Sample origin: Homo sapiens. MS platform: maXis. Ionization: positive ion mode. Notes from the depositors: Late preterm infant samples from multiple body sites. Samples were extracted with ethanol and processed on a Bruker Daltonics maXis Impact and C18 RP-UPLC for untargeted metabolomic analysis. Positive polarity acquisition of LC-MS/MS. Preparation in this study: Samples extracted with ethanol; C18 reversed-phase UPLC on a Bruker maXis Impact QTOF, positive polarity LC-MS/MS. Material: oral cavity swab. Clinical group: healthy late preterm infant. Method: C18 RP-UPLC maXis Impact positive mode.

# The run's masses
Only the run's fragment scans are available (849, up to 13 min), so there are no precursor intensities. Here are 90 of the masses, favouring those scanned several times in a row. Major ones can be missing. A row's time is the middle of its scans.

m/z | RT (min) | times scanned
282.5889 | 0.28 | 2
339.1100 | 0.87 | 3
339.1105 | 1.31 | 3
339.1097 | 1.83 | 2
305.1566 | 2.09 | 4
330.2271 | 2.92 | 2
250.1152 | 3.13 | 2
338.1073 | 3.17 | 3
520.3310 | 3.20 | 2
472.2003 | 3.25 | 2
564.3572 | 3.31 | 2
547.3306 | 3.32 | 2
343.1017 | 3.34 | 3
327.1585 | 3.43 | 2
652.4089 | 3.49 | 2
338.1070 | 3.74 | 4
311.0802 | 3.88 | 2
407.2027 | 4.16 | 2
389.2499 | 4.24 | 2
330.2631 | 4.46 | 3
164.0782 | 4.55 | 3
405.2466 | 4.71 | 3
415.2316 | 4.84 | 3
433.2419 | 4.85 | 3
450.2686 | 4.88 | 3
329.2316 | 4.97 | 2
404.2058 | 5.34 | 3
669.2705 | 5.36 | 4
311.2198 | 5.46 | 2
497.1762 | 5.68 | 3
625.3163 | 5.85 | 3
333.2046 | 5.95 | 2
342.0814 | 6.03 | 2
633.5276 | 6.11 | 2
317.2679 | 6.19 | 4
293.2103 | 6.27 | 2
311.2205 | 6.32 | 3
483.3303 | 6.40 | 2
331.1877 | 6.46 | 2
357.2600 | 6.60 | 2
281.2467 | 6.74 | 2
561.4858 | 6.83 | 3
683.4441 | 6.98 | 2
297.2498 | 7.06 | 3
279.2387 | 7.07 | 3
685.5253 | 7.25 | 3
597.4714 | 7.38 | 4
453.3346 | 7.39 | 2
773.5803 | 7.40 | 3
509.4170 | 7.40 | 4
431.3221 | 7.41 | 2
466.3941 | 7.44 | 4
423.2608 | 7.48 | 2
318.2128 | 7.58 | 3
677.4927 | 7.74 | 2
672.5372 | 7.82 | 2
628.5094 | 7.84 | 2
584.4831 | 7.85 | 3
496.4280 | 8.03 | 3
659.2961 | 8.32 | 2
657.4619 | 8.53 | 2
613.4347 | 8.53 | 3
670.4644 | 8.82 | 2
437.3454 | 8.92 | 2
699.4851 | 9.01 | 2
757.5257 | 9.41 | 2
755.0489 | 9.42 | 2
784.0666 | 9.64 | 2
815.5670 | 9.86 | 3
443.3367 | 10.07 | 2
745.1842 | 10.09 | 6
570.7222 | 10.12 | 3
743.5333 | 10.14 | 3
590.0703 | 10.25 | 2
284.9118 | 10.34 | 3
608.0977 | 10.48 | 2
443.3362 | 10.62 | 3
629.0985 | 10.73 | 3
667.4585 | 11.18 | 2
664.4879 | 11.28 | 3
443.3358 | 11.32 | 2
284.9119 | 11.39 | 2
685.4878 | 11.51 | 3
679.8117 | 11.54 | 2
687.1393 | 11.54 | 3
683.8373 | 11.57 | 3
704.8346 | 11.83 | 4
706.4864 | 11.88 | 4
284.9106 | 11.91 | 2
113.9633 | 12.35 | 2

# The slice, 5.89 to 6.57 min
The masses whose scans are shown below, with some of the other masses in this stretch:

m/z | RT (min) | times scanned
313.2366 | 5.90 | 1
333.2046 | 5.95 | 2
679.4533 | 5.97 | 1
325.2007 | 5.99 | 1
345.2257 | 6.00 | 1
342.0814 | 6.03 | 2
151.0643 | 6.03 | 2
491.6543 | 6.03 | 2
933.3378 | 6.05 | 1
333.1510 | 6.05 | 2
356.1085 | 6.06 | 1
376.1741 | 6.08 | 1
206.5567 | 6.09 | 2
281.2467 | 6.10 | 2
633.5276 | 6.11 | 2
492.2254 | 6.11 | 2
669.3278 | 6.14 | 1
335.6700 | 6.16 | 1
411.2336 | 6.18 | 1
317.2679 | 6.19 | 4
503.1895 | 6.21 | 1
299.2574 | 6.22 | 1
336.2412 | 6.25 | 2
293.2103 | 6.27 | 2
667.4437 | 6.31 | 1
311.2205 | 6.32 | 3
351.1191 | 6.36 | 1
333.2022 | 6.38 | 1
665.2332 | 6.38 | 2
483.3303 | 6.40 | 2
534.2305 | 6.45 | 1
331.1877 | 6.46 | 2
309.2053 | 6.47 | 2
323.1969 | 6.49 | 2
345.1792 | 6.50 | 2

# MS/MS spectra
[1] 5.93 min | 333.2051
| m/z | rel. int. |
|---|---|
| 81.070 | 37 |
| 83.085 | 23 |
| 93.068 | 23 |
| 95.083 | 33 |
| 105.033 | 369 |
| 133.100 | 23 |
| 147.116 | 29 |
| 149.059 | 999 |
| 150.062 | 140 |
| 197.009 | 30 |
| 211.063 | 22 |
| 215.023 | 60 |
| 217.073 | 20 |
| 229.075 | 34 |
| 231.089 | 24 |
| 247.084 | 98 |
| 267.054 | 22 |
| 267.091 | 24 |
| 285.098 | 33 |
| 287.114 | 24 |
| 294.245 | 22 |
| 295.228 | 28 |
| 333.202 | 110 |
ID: Best ion formula, uncertain: C20H29O4+. This spectrum alone may not be enough to confirm it. (p = 0.68).
Possible structures for C20H28O4 [M+H]+ (probability): CC(C)(O)c1ccc2c(c1)C(O)CC1C(C)(C(=O)O)CCCC21C (0.09); CC12CCC3C(C(C(=O)O)C=C4CC(O)CCC43C)C1CCC2=O (0.03); other (0.88)
Peak formulas, by exact mass: 105.033 C7H5O+; 149.059 C9H9O2+; 333.202 precursor

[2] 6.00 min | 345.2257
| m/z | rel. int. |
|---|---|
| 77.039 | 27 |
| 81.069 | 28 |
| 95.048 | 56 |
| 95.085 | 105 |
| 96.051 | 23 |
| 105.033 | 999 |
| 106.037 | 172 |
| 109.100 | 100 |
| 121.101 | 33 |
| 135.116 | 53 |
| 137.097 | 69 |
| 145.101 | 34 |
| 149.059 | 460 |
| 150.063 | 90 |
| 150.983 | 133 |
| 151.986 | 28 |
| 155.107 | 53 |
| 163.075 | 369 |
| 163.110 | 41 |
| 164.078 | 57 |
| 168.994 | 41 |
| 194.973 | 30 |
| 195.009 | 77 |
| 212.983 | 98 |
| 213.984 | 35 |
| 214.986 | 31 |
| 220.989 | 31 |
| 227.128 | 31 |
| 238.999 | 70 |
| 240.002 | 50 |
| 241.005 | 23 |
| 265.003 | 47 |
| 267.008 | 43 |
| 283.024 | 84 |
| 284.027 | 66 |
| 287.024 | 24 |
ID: Best ion formula, uncertain: C18H33O6+. Another ion of the same compound would help confirm this. (p = 0.63).
Peak formulas, by exact mass: 95.048 C6H7O+; 95.085 C7H11+; 105.033 C7H5O+; 109.100 C8H13+; 135.116 C10H15+; 149.059 C9H9O2+; 163.075 C10H11O2+

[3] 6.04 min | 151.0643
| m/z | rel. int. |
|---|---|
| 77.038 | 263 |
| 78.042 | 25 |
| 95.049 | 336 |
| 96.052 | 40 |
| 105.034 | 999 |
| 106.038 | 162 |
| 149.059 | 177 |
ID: Small ions: 77.038 C6H5+. Formula: undetermined. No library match.

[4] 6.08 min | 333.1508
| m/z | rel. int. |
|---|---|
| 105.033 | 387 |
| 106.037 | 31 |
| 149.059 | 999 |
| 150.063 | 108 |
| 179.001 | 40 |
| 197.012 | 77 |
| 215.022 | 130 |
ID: Candidate ion formulas, none certain: C19H25O3S+ 0.26; C13H26NaO8+ 0.16. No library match.

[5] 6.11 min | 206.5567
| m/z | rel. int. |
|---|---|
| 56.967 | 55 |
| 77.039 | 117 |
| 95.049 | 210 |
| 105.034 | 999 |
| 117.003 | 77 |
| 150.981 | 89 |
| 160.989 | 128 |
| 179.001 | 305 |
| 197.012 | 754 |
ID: Formula: undetermined. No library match.

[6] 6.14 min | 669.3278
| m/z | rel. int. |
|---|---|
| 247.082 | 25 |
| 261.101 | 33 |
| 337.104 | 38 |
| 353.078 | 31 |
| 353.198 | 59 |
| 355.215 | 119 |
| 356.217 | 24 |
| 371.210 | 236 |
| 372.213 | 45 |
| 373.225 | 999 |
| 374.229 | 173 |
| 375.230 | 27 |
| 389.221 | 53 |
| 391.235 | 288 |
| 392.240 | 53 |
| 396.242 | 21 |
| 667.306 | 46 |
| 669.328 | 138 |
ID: Candidate ion formulas, none certain: C41H46N2NaO5+ 0.36. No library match.

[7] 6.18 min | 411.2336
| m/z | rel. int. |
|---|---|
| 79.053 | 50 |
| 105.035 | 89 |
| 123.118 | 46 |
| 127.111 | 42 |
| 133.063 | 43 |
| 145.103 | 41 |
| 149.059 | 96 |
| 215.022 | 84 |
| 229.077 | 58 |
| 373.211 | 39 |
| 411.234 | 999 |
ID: Ion formula C20H36NaO7+; adduct and structure open. Another ion of the same compound would help confirm this.

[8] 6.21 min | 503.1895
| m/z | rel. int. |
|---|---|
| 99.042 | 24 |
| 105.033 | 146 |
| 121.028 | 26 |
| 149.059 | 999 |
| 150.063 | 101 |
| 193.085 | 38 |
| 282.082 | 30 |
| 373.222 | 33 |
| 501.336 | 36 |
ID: Likely formula C26H30O10 ([M+H]+, ion C26H31O10+). This scan alone may not settle the call. (p = 0.73).
Possible structures for C26H30O10 [M+H]+ (probability): O=C(CCC(=O)OCCOCCOC(=O)c1ccccc1)OCCOCCOC(=O)c1ccccc1 (in silico) (0.11); other (0.89)
Peak formulas, by exact mass: 105.033 C7H5O+; 149.059 C9H9O2+

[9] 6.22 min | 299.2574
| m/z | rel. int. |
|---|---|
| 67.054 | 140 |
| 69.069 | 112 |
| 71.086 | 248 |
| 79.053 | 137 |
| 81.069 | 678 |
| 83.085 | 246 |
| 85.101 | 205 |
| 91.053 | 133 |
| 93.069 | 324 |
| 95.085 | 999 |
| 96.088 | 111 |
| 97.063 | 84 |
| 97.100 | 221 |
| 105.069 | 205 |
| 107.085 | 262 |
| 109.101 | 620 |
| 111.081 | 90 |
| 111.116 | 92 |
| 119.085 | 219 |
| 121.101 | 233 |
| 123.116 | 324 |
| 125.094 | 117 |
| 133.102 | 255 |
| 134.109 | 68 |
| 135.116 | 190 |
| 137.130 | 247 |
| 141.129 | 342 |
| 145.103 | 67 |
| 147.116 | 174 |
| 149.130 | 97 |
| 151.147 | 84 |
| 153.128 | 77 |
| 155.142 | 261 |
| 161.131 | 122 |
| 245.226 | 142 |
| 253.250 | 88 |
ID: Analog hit: FA 18:2;O | [M+H]+ | delta +2.0157 | +H2. (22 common, 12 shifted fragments) Ion C18H35O3+, neutral C18H34O3. Probably two more hydrogens (a reduced form); the site is not known. The formula is firmer than the structure.
Peak formulas, by exact mass: 67.054 C5H7+; 69.069 C5H9+; 71.086 C5H11+; 79.053 C6H7+; 81.069 C6H9+; 83.085 C6H11+; 85.101 C6H13+; 91.053 C7H7+; 93.069 C7H9+; 95.085 C7H11+; 97.100 C7H13+; 105.069 C8H9+; 107.085 C8H11+; 109.101 C8H13+; 111.116 C8H15+; 119.085 C9H11+; 121.101 C9H13+; 123.116 C9H15+; 133.102 C10H13+; 135.116 C10H15+; 147.116 C11H15+; 151.147 C11H19+; 155.142 C10H19O+; 161.131 C12H17+; 245.226 C18H29+

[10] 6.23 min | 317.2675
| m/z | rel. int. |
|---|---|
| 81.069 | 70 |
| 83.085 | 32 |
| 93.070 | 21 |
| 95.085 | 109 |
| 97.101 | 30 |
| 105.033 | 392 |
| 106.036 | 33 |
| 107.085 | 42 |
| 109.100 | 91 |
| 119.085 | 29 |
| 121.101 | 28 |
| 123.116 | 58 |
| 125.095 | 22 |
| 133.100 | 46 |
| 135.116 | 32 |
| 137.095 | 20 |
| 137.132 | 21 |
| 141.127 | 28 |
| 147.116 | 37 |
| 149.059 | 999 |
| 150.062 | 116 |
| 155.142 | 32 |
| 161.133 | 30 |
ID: Likely formula C18H36O4 ([M+H]+, ion C18H37O4+).

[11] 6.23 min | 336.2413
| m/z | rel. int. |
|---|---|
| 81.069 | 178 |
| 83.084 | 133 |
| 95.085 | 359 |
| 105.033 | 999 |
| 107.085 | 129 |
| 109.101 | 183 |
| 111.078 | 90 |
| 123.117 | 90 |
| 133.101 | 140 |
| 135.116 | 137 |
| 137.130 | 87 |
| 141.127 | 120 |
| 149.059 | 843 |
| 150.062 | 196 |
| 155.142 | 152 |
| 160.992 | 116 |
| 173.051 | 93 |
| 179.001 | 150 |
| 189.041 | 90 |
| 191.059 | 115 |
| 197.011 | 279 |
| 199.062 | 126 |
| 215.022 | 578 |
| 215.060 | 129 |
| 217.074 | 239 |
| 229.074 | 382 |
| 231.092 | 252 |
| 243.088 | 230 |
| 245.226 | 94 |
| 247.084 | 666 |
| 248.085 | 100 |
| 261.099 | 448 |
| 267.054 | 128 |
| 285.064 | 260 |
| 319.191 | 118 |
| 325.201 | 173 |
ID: Likely calcium adduct ion: CaC15H38NO4+. (p = 0.54)

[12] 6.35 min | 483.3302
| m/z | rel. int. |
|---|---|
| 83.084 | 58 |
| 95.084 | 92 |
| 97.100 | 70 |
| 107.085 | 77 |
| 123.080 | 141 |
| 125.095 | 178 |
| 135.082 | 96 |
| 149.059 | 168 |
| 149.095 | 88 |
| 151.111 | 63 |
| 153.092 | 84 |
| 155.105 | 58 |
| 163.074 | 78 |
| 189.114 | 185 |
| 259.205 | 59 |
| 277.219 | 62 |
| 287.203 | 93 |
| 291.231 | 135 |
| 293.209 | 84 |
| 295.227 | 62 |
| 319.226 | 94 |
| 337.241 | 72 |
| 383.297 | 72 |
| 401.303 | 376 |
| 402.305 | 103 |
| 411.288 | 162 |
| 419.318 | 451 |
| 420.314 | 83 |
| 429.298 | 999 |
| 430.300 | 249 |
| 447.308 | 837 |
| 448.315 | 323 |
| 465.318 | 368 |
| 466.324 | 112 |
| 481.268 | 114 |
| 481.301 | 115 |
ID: Ion formula C27H47O7+; adduct and structure open. (p = 0.99).
Peak formulas, by exact mass: 83.084 C6H11+; 95.084 C7H11+; 97.100 C7H13+; 107.085 C8H11+; 123.080 C8H11O+; 125.095 C8H13O+; 149.059 C9H9O2+; 149.095 C10H13O+; 151.111 C10H15O+; 155.105 C9H15O2+; 163.074 C10H11O2+; 259.205 C18H27O+; 291.231 C19H31O2+; 319.226 C20H31O3+; 401.303 C26H41O3+; 411.288 C27H39O3+; 429.298 C27H41O4+; 447.308 C27H43O5+; 465.318 C27H45O6+

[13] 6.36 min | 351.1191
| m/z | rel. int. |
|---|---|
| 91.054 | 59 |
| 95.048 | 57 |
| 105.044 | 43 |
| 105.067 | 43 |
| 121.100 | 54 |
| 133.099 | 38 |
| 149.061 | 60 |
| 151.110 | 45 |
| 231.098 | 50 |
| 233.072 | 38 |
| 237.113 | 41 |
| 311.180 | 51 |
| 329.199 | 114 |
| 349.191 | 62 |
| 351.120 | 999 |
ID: Ion formula C19H20NaO5+; adduct and structure open. Another ion of the same compound would help confirm this.

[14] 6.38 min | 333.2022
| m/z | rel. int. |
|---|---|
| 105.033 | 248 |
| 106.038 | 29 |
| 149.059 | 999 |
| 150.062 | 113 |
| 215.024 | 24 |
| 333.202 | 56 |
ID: Likely formula C18H30O4 ([M+Na]+, ion C18H30NaO4+). Another ion of the same compound would help confirm this. (p = 0.82).
Peak formulas, by exact mass: 105.033 C7H5O+; 149.059 C9H9O2+; 333.202 precursor

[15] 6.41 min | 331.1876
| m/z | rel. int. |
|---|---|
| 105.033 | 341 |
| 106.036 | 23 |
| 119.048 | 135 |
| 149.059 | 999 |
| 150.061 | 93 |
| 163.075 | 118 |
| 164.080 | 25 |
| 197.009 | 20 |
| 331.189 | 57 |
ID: [M+Na]+ of C18H28O4; best candidate, uncertain: 2-(2-heptoxyethoxy)ethyl benzoate, CCCCCCCOCCOCCOC(=O)c1ccccc1. (p = 0.58).
Possible structures for C18H28O4 [M+Na]+ (probability): 2-(2-heptoxyethoxy)ethyl benzoate, CCCCCCCOCCOCCOC(=O)c1ccccc1 (0.58); other (0.42)
Peak formulas, by exact mass: 105.033 C7H5O+; 119.048 C8H7O+; 149.059 C9H9O2+; 163.075 C10H11O2+; 331.189 precursor

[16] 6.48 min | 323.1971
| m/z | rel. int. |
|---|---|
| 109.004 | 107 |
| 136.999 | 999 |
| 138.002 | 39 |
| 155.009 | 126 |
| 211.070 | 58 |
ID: [M+H]+ of C15H31O5P, probably butyl 3-dibutoxyphosphorylpropanoate, CCCCOC(=O)CCP(=O)(OCCCC)OCCCC. (p = 0.72). Class: Organic phosphonic acids and derivatives.
Possible structures for C15H31O5P [M+H]+ (probability): butyl 3-dibutoxyphosphorylpropanoate, CCCCOC(=O)CCP(=O)(OCCCC)OCCCC (0.72); other (0.28)
Peak formulas, by exact mass: 109.004 C2H6O3P+; 136.999 C3H6O4P+; 155.009 C3H8O5P+

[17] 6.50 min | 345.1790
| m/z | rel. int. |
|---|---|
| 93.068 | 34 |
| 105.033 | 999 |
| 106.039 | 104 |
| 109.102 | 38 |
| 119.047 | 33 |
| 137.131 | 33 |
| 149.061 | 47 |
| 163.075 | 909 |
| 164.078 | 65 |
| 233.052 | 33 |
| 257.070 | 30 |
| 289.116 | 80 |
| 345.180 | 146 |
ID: Appears at about the same time as scan 16, and together they fit one molecule, C15H31O5P, as [M+H]+ there and [M+Na]+ here. So this ion is probably C15H31NaO5P+.
Possible structures for C15H31O5P [M+Na]+ (probability): butyl 3-dibutoxyphosphorylpropanoate, CCCCOC(=O)CCP(=O)(OCCCC)OCCCC (0.33); butyl 2-dibutoxyphosphorylpropanoate, CCCCOC(=O)C(C)P(=O)(OCCCC)OCCCC (0.05); other (0.62)
Peak formulas, by exact mass: 105.033 C7H5O+; 163.075 C10H11O2+; 289.116 C11H23NaO5P+; 345.180 precursor

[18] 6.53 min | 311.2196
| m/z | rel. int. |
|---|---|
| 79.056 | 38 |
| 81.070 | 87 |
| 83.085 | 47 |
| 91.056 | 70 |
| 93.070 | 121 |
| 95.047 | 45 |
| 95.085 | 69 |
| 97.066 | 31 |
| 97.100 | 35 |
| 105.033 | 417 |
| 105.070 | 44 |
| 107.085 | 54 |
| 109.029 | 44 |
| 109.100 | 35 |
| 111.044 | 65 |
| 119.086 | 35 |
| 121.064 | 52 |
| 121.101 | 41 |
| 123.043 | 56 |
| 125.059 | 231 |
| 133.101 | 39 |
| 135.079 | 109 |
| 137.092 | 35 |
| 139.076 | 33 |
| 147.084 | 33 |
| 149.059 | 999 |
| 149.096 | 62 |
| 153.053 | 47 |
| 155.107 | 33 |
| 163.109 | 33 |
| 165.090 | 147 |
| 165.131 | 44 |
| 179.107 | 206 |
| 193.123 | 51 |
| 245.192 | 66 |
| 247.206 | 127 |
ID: Appears at about the same time as scan 14, and the two masses fit one molecule, C18H30O4, as [M+Na]+ there and [M+H]+ here. That would make the ion C18H31O4+.
Peak formulas, by exact mass: 81.070 C6H9+; 83.085 C6H11+; 93.070 C7H9+; 95.085 C7H11+; 105.033 C7H5O+; 105.070 C8H9+; 107.085 C8H11+; 111.044 C6H7O2+; 121.064 C8H9O+; 121.101 C9H13+; 123.043 C7H7O2+; 125.059 C7H9O2+; 135.079 C9H11O+; 149.059 C9H9O2+; 149.096 C10H13O+; 153.053 C8H9O3+; 165.090 C10H13O2+

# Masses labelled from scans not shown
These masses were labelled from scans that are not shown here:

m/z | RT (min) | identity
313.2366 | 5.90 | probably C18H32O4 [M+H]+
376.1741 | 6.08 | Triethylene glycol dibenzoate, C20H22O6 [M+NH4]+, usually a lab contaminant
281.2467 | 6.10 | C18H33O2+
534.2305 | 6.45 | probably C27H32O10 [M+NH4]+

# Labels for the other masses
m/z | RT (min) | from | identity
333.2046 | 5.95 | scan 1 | tentatively C20H29O4+
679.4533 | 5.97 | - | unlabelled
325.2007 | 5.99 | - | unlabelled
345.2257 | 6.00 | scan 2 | tentatively C18H33O6+
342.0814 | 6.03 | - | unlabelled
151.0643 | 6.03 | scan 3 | unlabelled
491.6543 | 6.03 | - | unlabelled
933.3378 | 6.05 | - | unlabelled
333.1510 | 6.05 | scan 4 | unlabelled
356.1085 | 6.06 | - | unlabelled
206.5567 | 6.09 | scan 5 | unlabelled
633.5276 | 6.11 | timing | probably [2M+H]+ of the molecule that gives 317.2679 (C18H36O4)
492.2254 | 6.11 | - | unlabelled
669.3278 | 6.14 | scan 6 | unlabelled
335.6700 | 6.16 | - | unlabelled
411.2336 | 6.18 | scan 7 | probably C20H36NaO7+
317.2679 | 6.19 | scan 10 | probably C18H36O4 [M+H]+
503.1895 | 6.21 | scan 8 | probably C26H30O10 [M+H]+
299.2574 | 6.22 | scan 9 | probably C18H34O3 [M+H]+
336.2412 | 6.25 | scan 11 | probably a calcium adduct ion
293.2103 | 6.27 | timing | probably [M+H-H2O]+ of the molecule that gives 311.2205 (C18H30O4)
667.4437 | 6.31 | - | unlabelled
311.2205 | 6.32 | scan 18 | probably C18H30O4 [M+H]+
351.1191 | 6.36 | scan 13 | probably C19H20NaO5+
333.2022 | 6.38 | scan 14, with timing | probably [M+Na]+ of the molecule that gives 311.2205 (C18H30O4)
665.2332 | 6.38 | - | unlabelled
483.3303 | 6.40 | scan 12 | C27H47O7+
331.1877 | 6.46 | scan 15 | tentatively 2-(2-heptoxyethoxy)ethyl benzoate, C18H28O4 [M+Na]+, usually a lab contaminant
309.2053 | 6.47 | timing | probably [M+H]+ of the molecule that gives 331.1877 (tentatively 2-(2-heptoxyethoxy)ethyl benzoate), usually a lab contaminant
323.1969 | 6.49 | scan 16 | likely butyl 3-dibutoxyphosphorylpropanoate, C15H31O5P [M+H]+, usually a lab contaminant
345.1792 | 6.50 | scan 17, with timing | probably [M+Na]+ of the molecule that gives 323.1969 (likely butyl 3-dibutoxyphosphorylpropanoate), usually a lab contaminant

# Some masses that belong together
- At 6.19 min, 2 masses probably come from one molecule, C18H36O4: 317.2679 [M+H]+ and 633.5276 [2M+H]+.
- At 6.32 min, 3 masses probably come from one molecule, C18H30O4: 311.2205 [M+H]+, 333.2022 [M+Na]+ and 293.2103 [M+H-H2O]+.
- At 6.46 min, 2 masses probably come from one molecule, tentatively 2-(2-heptoxyethoxy)ethyl benzoate (C18H28O4), usually a lab contaminant: 331.1877 [M+Na]+ and 309.2053 [M+H]+.
- At 6.49 min, 2 masses probably come from one molecule, likely butyl 3-dibutoxyphosphorylpropanoate (C15H31O5P), usually a lab contaminant: 323.1969 [M+H]+ and 345.1792 [M+Na]+.